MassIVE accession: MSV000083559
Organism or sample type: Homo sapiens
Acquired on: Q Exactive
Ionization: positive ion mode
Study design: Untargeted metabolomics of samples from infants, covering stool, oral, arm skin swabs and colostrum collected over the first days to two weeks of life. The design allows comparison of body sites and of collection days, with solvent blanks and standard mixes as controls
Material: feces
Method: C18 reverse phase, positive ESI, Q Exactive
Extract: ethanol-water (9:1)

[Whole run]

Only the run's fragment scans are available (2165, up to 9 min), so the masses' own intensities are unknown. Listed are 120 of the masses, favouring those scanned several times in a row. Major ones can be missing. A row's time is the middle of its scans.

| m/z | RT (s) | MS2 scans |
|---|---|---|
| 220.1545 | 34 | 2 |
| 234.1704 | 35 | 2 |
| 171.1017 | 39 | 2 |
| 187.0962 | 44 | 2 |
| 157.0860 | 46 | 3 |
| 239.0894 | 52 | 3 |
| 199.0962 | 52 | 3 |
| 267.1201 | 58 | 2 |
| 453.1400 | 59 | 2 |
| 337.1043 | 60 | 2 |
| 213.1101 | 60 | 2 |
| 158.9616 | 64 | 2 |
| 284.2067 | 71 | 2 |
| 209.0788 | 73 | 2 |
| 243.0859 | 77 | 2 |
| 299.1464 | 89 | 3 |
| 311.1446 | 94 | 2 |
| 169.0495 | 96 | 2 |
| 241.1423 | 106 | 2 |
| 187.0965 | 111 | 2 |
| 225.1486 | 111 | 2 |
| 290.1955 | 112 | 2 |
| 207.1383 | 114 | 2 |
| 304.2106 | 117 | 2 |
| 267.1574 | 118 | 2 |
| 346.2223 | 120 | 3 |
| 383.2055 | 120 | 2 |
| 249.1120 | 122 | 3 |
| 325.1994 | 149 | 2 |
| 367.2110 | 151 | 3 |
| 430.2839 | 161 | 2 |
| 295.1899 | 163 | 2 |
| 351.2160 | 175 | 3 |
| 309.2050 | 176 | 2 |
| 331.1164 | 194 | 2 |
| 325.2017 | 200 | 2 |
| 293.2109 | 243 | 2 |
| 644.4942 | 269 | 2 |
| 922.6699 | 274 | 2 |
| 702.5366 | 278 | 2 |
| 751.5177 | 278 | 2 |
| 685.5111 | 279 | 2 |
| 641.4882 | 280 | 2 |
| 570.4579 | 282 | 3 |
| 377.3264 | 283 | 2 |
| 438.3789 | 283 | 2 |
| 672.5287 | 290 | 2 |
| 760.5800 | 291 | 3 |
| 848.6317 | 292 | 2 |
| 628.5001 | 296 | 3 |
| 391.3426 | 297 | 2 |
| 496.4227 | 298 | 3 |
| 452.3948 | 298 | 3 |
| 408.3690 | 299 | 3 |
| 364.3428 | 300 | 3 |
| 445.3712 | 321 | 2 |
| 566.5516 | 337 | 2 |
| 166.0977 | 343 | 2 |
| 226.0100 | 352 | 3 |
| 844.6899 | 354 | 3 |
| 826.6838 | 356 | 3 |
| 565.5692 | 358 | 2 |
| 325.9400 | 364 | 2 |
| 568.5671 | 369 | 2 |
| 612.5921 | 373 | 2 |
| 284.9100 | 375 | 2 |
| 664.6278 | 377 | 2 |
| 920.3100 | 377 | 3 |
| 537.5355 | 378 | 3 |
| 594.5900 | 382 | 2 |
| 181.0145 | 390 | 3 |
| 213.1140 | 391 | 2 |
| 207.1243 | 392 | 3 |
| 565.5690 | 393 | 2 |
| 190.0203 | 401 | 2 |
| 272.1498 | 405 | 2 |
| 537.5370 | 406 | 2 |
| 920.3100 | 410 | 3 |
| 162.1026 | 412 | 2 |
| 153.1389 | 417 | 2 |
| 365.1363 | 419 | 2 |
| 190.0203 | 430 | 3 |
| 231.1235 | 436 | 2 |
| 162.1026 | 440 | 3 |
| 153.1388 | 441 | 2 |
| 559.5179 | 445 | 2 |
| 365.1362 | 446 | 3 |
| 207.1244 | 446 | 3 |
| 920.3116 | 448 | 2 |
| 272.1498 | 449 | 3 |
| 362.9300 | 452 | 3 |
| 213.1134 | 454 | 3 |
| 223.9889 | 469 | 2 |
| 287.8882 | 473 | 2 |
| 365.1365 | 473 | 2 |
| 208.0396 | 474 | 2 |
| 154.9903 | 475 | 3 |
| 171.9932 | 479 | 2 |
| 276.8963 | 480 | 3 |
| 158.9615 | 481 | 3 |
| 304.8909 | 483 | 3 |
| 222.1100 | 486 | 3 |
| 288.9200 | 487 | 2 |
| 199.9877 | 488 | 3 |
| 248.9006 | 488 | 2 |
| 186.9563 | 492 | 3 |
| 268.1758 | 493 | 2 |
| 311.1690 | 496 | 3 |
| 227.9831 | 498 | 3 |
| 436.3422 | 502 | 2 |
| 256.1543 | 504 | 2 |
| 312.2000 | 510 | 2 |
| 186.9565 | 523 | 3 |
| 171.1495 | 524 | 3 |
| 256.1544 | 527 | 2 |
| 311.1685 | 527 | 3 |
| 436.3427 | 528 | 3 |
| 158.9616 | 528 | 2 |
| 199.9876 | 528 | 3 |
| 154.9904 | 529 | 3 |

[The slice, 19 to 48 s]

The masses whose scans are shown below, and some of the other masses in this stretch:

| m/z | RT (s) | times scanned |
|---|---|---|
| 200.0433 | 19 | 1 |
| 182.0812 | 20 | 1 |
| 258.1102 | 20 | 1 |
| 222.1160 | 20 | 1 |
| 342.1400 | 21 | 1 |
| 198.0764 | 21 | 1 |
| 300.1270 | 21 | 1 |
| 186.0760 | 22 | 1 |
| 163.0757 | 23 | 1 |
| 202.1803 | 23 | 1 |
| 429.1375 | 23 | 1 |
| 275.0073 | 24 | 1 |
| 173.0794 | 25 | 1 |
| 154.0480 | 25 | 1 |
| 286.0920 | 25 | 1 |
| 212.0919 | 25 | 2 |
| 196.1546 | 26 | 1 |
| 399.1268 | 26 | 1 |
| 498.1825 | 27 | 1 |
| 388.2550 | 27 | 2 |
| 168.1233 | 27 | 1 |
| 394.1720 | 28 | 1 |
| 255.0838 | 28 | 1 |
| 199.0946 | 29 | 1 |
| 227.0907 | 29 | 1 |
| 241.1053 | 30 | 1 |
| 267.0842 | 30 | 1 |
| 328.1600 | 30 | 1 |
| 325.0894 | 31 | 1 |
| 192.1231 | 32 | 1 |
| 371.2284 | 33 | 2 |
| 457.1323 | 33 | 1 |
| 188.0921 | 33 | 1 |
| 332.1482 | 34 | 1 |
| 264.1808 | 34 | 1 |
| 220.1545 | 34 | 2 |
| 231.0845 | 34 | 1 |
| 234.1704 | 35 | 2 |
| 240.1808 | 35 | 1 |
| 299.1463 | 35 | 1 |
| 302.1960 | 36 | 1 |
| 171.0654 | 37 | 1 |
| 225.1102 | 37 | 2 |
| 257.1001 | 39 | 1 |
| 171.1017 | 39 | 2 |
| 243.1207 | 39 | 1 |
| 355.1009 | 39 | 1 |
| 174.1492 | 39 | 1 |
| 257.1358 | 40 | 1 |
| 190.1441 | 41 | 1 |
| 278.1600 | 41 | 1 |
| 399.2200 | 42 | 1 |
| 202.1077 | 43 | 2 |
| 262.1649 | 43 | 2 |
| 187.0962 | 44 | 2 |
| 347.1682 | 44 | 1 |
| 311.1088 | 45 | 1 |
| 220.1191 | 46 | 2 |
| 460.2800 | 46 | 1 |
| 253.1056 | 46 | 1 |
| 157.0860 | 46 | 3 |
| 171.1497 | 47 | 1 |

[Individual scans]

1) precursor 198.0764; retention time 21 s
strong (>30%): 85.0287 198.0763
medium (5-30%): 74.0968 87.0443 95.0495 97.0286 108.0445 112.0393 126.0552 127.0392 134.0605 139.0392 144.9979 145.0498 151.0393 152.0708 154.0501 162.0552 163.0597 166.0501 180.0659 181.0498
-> Formula only (level 4): ion C9H12NO4+; adduct uncertain.
Annotated peaks:
85.0287 = C4H5O2+
87.0443 = C4H7O2+
95.0495 = C6H7O+
97.0286 = C5H5O2+
108.0445 = C6H6NO+
112.0393 = C5H6NO2+
126.0552 = C6H8NO2+
127.0392 = C6H7O3+
134.0605 = C8H8NO+
139.0392 = C7H7O3+
145.0498 = C6H9O4+
151.0393 = C8H7O3+
152.0708 = C8H10NO2+
154.0501 = C7H8NO3+
162.0552 = C9H8NO2+
166.0501 = C8H8NO3+
180.0659 = C9H10NO3+
181.0498 = C9H9O4+
198.0763 = precursor

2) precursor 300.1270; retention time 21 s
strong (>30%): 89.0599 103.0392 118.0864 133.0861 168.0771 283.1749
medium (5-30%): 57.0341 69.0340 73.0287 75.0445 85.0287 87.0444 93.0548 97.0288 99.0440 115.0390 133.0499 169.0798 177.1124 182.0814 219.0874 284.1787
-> Best ion formula, uncertain: C10H22NO9+. A better scan would help confirm this. Confidence 0.71.
Annotated peaks:
57.0341 = C3H5O+
69.0340 = C4H5O+
73.0287 = C3H5O2+
75.0445 = C3H7O2+
85.0287 = C4H5O2+
87.0444 = C4H7O2+
89.0599 = C4H9O2+
93.0548 = C3H9O3+
97.0288 = C5H5O2+
99.0440 = C5H7O2+
103.0392 = C4H7O3+
115.0390 = C5H7O3+
133.0499 = C5H9O4+
133.0861 = C6H13O3+
168.0771 = C9H12O3+•
177.1124 = C8H17O4+
182.0814 = C9H12NO3+
219.0874 = C9H15O6+

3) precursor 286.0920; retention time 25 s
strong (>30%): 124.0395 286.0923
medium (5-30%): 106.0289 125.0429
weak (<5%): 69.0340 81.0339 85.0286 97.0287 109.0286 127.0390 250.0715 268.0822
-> Ion C12H16NO7+, likely [M+H]+ of C12H15NO7; structure open. Confidence 0.75.
Annotated peaks:
106.0289 = C6H4NO+
124.0395 = C6H6NO2+
286.0923 = precursor

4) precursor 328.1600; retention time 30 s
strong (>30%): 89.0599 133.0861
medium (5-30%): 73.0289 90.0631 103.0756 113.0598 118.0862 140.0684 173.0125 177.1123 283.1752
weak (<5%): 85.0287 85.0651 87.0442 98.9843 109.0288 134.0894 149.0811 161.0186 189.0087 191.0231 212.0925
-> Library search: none. Candidate ion formulas, none certain: C12H26NO9+ 0.38. Fragments with one fitting formula: 118.0862 C5H12NO2+, 89.0599 C4H9O2+, 73.0289 C3H5O2+. Often a marker: 89.0599 (polyethylene glycol unit); isomers are possible.

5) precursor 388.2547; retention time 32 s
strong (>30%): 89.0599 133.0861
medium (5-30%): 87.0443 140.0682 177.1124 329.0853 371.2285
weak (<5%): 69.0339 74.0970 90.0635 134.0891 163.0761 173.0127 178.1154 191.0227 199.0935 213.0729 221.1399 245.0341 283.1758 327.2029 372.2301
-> [M+NH4]+ of C16H34O9, probably Octaethylene glycol, OCCOCCOCCOCCOCCOCCOCCOCCO. Confidence 0.88. Likely class: Organooxygen compounds.
Ranked candidates for C16H34O9 [M+NH4]+:
Octaethylene glycol, OCCOCCOCCOCCOCCOCCOCCOCCO: 88%
other: 12%
Annotated peaks:
87.0443 = C4H7O2+
89.0599 = C4H9O2+ from *CCOCCO
133.0861 = C6H13O3+ from *CCOCCOCCO
177.1124 = C8H17O4+ from *CCOCCOCCOCCO
371.2285 = C16H35O9+

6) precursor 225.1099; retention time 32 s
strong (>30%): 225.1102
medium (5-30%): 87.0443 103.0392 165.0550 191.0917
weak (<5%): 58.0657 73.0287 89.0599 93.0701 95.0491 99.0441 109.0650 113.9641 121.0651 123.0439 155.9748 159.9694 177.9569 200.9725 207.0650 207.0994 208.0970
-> Ion C10H18NaO4+, likely [M+Na]+ of C10H18O4; structure open.

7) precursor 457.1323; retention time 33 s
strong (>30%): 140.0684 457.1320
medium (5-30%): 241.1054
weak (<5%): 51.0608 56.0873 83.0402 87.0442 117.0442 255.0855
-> The ion is C18H26NaO12+. This ion alone may not settle the call.

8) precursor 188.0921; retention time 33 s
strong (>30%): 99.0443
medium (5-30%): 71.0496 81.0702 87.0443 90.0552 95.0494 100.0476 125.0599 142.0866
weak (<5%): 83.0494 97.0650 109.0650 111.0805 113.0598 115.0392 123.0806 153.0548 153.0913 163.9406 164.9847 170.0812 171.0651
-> Tentatively 2-(4-oxopentanoylamino)propanoic acid, CC(=O)CCC(=O)NC(C)C(=O)O (C8H13NO4, [M+H]+). Confidence 0.59.
Ranked candidates for C8H13NO4 [M+H]+:
2-(4-oxopentanoylamino)propanoic acid, CC(=O)CCC(=O)NC(C)C(=O)O: 59%
other: 41%
Annotated peaks:
71.0496 = C4H7O+
81.0702 = C6H9+
87.0443 = C4H7O2+
90.0552 = C3H8NO2+
95.0494 = C6H7O+
99.0443 = C5H7O2+
113.0598 = C6H9O2+
115.0392 = C5H7O3+
125.0599 = C7H9O2+
142.0866 = C7H12NO2+

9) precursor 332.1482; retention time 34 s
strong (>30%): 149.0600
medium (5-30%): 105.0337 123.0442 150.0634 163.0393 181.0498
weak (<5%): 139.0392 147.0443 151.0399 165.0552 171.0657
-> Tentatively Diethylene glycol dibenzoate, O=C(OCCOCCOC(=O)c1ccccc1)c1ccccc1 (C18H18O5, [M+NH4]+). Confidence 0.67. Likely class: Benzene and substituted derivatives.
Ranked candidates for C18H18O5 [M+NH4]+:
Diethylene glycol dibenzoate, O=C(OCCOCCOC(=O)c1ccccc1)c1ccccc1: 67%
other: 33%
Annotated peaks:
105.0337 = C7H5O+
123.0442 = C7H7O2+
147.0443 = C9H7O2+
149.0600 = C9H9O2+
163.0393 = C9H7O3+
181.0498 = C9H9O4+

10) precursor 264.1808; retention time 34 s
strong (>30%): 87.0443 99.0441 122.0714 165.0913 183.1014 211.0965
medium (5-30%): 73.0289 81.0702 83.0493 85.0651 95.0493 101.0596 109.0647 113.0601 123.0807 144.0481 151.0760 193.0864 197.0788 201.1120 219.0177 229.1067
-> Best ion formula, uncertain: C12H26NO5+. Confidence 0.63.
Annotated peaks:
73.0289 = C3H5O2+
81.0702 = C6H9+
83.0493 = C5H7O+
85.0651 = C5H9O+
87.0443 = C4H7O2+
95.0493 = C6H7O+
99.0441 = C5H7O2+
101.0596 = C5H9O2+
109.0647 = C7H9O+
113.0601 = C6H9O2+
123.0807 = C8H11O+
151.0760 = C9H11O2+
165.0913 = C10H13O2+
183.1014 = C10H15O3+
201.1120 = C10H17O4+

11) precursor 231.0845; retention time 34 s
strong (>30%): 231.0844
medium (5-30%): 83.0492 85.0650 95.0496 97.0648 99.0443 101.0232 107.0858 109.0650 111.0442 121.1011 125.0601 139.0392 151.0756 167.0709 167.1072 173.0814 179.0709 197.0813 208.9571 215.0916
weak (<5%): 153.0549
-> Ion C8H16NaO6+, likely [M+Na]+ of C8H16O6; structure open. A better scan would help confirm this. Confidence 0.71.
Annotated peaks:
83.0492 = C5H7O+
85.0650 = C5H9O+
95.0496 = C6H7O+
97.0648 = C6H9O+
99.0443 = C5H7O2+
101.0232 = C4H5O3+
109.0650 = C7H9O+
111.0442 = C6H7O2+
125.0601 = C7H9O2+
139.0392 = C7H7O3+
153.0549 = C8H9O3+
173.0814 = C8H13O4+
231.0844 = precursor

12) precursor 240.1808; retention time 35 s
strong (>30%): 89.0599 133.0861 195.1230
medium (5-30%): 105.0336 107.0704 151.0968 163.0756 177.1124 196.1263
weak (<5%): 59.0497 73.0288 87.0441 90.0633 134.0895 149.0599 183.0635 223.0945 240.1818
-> [M+NH4]+ of C10H22O5, probably 3,6,9,12-Tetraoxatetradecan-1-ol, CCOCCOCCOCCOCCO. Confidence 0.73. Likely class: Organooxygen compounds.
Ranked candidates for C10H22O5 [M+NH4]+:
3,6,9,12-Tetraoxatetradecan-1-ol, CCOCCOCCOCCOCCO: 73%
other: 27%
Annotated peaks:
89.0599 = C4H9O2+
107.0704 = C4H11O3+ from *OCCOCCO
151.0968 = C6H15O4+ from *OCCOCCOCCO
177.1124 = C8H17O4+
195.1230 = C8H19O5+
240.1818 = precursor

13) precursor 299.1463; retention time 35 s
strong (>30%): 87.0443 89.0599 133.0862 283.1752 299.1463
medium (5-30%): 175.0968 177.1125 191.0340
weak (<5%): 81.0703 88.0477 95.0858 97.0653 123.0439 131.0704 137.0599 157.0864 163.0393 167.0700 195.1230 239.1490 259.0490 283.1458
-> Best ion formula, uncertain: C13H24NaO6+. A better scan would help confirm this. Confidence 0.74.
Annotated peaks:
87.0443 = C4H7O2+
89.0599 = C4H9O2+
133.0862 = C6H13O3+
175.0968 = C8H15O4+
177.1125 = C8H17O4+
239.1490 = C10H23O6+
299.1463 = precursor

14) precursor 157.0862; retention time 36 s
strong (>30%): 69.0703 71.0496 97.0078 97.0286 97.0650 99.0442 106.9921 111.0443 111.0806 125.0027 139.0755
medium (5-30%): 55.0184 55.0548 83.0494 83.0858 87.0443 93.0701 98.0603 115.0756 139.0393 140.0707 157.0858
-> Ion C8H13O3+, likely [M+H]+ of C8H12O3; structure open. Confidence 0.85.
Annotated peaks:
55.0184 = C3H3O+
55.0548 = C4H7+
69.0703 = C5H9+
71.0496 = C4H7O+
83.0494 = C5H7O+
83.0858 = C6H11+
87.0443 = C4H7O2+
93.0701 = C7H9+
97.0286 = C5H5O2+
97.0650 = C6H9O+
99.0442 = C5H7O2+
111.0443 = C6H7O2+
111.0806 = C7H11O+
115.0756 = C6H11O2+
139.0755 = C8H11O2+
157.0858 = precursor

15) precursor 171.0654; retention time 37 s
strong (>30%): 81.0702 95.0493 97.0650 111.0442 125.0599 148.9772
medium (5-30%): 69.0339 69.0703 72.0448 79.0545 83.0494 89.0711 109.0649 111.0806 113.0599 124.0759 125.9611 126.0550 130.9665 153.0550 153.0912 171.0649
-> Appears at about the same time as scan 8, and the two masses fit one molecule, C8H13NO4, as [M+H]+ there and [M+H-NH3]+ here. So this ion is probably C8H11O4+.
Annotated peaks:
69.0339 = C4H5O+
69.0703 = C5H9+
79.0545 = C6H7+
81.0702 = C6H9+
83.0494 = C5H7O+
95.0493 = C6H7O+
97.0650 = C6H9O+
109.0649 = C7H9O+
111.0442 = C6H7O2+
113.0599 = C6H9O2+
125.0599 = C7H9O2+
153.0550 = C8H9O3+
171.0649 = precursor

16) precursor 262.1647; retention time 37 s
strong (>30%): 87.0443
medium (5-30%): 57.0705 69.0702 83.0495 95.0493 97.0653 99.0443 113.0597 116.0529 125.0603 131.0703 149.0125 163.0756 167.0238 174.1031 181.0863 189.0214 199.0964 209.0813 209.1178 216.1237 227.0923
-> Best ion formula, uncertain: C12H24NO5+. Confidence 0.84.
Annotated peaks:
57.0705 = C4H9+
69.0702 = C5H9+
83.0495 = C5H7O+
87.0443 = C4H7O2+
95.0493 = C6H7O+
97.0653 = C6H9O+
99.0443 = C5H7O2+
113.0597 = C6H9O2+
125.0603 = C7H9O2+
131.0703 = C6H11O3+
163.0756 = C10H11O2+
181.0863 = C10H13O3+
199.0964 = C10H15O4+
209.1178 = C12H17O3+
216.1237 = C10H18NO4+

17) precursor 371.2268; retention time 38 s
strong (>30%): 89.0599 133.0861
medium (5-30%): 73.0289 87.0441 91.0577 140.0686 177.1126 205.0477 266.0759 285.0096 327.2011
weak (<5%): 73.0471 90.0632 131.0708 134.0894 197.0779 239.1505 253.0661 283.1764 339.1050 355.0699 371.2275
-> [M+H]+ of C16H34O9, probably Octaethylene glycol, OCCOCCOCCOCCOCCOCCOCCOCCO. Confidence 0.89. Likely class: Organooxygen compounds.
Ranked candidates for C16H34O9 [M+H]+:
Octaethylene glycol, OCCOCCOCCOCCOCCOCCOCCOCCO: 89%
other: 11%
Annotated peaks:
73.0289 = C3H5O2+
87.0441 = C4H7O2+
89.0599 = C4H9O2+ from *CCOCCO
133.0861 = C6H13O3+ from *CCOCCOCCO
177.1126 = C8H17O4+ from *CCOCCOCCOCCO
327.2011 = C14H31O8+
371.2275 = precursor

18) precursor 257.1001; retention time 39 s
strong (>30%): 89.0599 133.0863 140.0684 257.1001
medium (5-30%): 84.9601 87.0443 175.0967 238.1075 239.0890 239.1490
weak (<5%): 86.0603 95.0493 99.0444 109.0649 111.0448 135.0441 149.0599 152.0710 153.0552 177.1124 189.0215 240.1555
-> Best ion formula, uncertain: C10H18NaO6+. This ion alone may not settle the call. Confidence 0.56.
Annotated peaks:
87.0443 = C4H7O2+
89.0599 = C4H9O2+
95.0493 = C6H7O+
99.0444 = C5H7O2+
109.0649 = C7H9O+
111.0448 = C6H7O2+
133.0863 = C6H13O3+
135.0441 = C8H7O2+
149.0599 = C9H9O2+
153.0552 = C8H9O3+
175.0967 = C8H15O4+
177.1124 = C8H17O4+
239.0890 = C10H16NaO5+
257.1001 = precursor

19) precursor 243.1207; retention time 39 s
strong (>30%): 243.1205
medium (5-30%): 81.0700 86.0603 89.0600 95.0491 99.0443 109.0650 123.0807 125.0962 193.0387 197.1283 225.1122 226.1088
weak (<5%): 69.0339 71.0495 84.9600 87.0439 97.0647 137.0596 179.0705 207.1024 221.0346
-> Best ion formula, uncertain: C10H20NaO5+. This ion alone may not settle the call. Confidence 0.88.
Annotated peaks:
69.0339 = C4H5O+
71.0495 = C4H7O+
81.0700 = C6H9+
87.0439 = C4H7O2+
89.0600 = C4H9O2+
95.0491 = C6H7O+
97.0647 = C6H9O+
99.0443 = C5H7O2+
109.0650 = C7H9O+
123.0807 = C8H11O+
125.0962 = C8H13O+
137.0596 = C8H9O2+
243.1205 = precursor

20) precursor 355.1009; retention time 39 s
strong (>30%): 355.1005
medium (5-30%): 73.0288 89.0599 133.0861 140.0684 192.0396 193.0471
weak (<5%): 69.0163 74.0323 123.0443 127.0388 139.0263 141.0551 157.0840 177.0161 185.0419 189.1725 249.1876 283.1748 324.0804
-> Tentatively Leonuriside A, COc1cc(O)cc(OC)c1OC1OC(CO)C(O)C(O)C1O or a related isomer (C14H20O9, [M+Na]+). Confidence 0.51.
Ranked candidates for C14H20O9 [M+Na]+:
Leonuriside A, COc1cc(O)cc(OC)c1OC1OC(CO)C(O)C(O)C1O: 30%
Koaburaside, COc1cc(OC2OC(CO)C(O)C(O)C2O)cc(OC)c1O: 17%
other: 53%
Annotated peaks:
73.0288 = C3H5O2+
89.0599 = C4H9O2+
123.0443 = C7H7O2+
127.0388 = C6H7O3+
133.0861 = C6H13O3+
141.0551 = C7H9O3+
177.0161 = C7H6NaO4+
185.0419 = C6H10NaO5+
192.0396 = C8H9NaO4+•
193.0471 = C8H10NaO4+
324.0804 = C13H17NaO8+•
355.1005 = precursor

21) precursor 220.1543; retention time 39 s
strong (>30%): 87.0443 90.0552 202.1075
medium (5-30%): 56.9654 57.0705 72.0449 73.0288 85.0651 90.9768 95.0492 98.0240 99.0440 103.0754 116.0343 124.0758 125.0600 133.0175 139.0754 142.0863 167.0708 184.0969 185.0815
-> Comes out with scan 6, and together they fit one molecule, C10H18O4, as [M+Na]+ there and [M+NH4]+ here. That would make the ion C10H22NO4+.
Annotated peaks:
57.0705 = C4H9+
72.0449 = C3H6NO+
73.0288 = C3H5O2+
85.0651 = C5H9O+
87.0443 = C4H7O2+
90.0552 = C3H8NO2+
95.0492 = C6H7O+
98.0240 = C4H4NO2+
99.0440 = C5H7O2+
103.0754 = C5H11O2+
116.0343 = C4H6NO3+
124.0758 = C7H10NO+
125.0600 = C7H9O2+
139.0754 = C8H11O2+
142.0863 = C7H12NO2+

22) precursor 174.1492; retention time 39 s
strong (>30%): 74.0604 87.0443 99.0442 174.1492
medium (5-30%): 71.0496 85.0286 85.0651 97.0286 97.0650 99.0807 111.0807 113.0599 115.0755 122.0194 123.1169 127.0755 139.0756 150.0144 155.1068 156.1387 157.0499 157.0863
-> Tentatively CC1(C)CC(O)CC(C)(C)N1O (C9H19NO2, [M+H]+). Confidence 0.55.
Ranked candidates for C9H19NO2 [M+H]+:
CC1(C)CC(O)CC(C)(C)N1O: 55%
3,3,7,7-tetramethyloxazepan-5-ol, CC1(C)CC(O)CC(C)(C)ON1: 3%
other: 42%
Annotated peaks:
71.0496 = C4H7O+
74.0604 = C3H8NO+
85.0286 = C4H5O2+
85.0651 = C5H9O+
87.0443 = C4H7O2+
97.0650 = C6H9O+
99.0807 = C6H11O+
111.0807 = C7H11O+
115.0755 = C6H11O2+
156.1387 = C9H18NO+
174.1492 = precursor

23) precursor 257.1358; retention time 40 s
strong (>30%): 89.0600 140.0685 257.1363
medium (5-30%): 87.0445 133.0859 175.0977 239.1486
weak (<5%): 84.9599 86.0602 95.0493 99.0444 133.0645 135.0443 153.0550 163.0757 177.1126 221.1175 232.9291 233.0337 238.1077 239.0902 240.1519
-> Best ion formula, uncertain: C11H22NaO5+. This ion alone may not settle the call. Confidence 0.68.
Annotated peaks:
87.0445 = C4H7O2+
89.0600 = C4H9O2+
95.0493 = C6H7O+
99.0444 = C5H7O2+
133.0645 = C9H9O+
133.0859 = C6H13O3+
175.0977 = C8H15O4+
177.1126 = C8H17O4+
257.1363 = precursor

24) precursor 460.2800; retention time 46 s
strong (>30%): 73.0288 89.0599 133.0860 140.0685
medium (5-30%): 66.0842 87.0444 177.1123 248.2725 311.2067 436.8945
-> Best ion formula, uncertain: C20H43O11+. What was isolated is the M+1 isotope of that ion. Confidence 0.55.

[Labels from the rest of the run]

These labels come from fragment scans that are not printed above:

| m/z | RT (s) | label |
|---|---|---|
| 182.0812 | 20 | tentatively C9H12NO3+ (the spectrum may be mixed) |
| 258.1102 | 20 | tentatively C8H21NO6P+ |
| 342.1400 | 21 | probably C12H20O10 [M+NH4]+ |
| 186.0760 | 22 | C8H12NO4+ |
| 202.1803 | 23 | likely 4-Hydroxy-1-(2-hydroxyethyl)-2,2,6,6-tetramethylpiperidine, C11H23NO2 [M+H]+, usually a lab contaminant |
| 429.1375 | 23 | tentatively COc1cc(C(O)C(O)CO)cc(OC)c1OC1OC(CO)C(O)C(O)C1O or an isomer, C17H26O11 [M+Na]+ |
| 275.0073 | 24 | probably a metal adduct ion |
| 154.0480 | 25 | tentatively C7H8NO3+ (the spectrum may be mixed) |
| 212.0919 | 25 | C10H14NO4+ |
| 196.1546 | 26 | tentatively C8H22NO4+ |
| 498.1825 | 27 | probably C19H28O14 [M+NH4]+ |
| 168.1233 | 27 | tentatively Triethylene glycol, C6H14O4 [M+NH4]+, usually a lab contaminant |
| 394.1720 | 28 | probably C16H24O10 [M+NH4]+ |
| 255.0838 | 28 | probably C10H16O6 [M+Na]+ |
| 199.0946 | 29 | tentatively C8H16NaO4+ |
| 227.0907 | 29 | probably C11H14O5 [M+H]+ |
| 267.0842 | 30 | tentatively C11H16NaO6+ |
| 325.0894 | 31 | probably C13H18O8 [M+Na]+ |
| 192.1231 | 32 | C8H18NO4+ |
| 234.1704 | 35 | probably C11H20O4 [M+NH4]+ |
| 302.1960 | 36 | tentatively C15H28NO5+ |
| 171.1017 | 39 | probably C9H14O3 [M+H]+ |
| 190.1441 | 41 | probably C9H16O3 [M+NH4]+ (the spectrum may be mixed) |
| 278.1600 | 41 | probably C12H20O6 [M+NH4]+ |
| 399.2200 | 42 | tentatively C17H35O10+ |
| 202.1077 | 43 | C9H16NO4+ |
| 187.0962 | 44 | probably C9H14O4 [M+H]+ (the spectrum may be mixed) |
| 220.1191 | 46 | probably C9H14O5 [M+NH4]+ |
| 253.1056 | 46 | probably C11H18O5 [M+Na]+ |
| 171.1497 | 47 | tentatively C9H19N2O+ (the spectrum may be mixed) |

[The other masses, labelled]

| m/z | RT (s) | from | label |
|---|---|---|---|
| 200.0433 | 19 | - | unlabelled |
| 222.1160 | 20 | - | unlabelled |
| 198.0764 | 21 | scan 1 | C9H12NO4+ |
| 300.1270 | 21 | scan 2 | tentatively C10H22NO9+ |
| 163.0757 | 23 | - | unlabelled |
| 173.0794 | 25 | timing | probably [M+Na]+ of the molecule that gives 168.1233 (tentatively Triethylene glycol), usually a lab contaminant |
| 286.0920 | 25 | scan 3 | probably C12H15NO7 [M+H]+ |
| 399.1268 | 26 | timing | probably [M+Na]+ of the molecule that gives 394.1720 (C16H24O10) |
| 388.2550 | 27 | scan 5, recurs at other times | likely Octaethylene glycol, C16H34O9 [M+NH4]+, usually a lab contaminant (perhaps background, or a peak's tail) |
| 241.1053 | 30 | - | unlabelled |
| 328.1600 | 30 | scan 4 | unlabelled |
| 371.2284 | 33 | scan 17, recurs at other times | likely Octaethylene glycol, C16H34O9 [M+H]+, usually a lab contaminant (perhaps background, or a peak's tail) |
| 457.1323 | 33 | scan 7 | probably C18H26NaO12+ |
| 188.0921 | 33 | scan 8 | tentatively 2-(4-oxopentanoylamino)propanoic acid, C8H13NO4 [M+H]+ |
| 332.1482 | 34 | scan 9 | tentatively Diethylene glycol dibenzoate, C18H18O5 [M+NH4]+, usually a lab contaminant |
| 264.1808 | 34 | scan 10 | tentatively C12H26NO5+ |
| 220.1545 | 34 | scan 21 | probably C10H21NO4 [M+H]+ |
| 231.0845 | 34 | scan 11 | probably C8H16O6 [M+Na]+ |
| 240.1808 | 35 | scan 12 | likely 3,6,9,12-Tetraoxatetradecan-1-ol, C10H22O5 [M+NH4]+, usually a lab contaminant |
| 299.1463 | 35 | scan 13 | tentatively C13H24NaO6+ |
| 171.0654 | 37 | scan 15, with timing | probably [M+H-NH3]+ of the molecule that gives 188.0921 (tentatively 2-(4-oxopentanoylamino)propanoic acid) |
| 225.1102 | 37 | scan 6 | probably C10H18O4 [M+Na]+ |
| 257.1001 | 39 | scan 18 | tentatively C10H18NaO6+ |
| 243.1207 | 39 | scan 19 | tentatively C10H20NaO5+ |
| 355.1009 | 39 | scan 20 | tentatively Leonuriside A or an isomer, C14H20O9 [M+Na]+ |
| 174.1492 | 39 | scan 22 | tentatively CC1(C)CC(O)CC(C)(C)N1O, C9H19NO2 [M+H]+ |
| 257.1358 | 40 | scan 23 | tentatively C11H22NaO5+ |
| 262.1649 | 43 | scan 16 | tentatively C12H24NO5+ |
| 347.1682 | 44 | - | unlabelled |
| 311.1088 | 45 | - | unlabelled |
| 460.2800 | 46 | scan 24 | perhaps an isotope peak of C20H43O11+ |
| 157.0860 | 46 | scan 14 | probably C8H12O3 [M+H]+ |

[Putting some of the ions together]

- At 27 s, 2 masses probably come from one molecule, tentatively Triethylene glycol (C6H14O4), usually a lab contaminant: 168.1233 [M+NH4]+ and 173.0794 [M+Na]+.
- At 28 s, 2 masses probably come from one molecule, C16H24O10: 394.1720 [M+NH4]+ and 399.1268 [M+Na]+.
- At 33 s, 2 masses probably come from one molecule, tentatively 2-(4-oxopentanoylamino)propanoic acid (C8H13NO4): 188.0921 [M+H]+ and 171.0654 [M+H-NH3]+.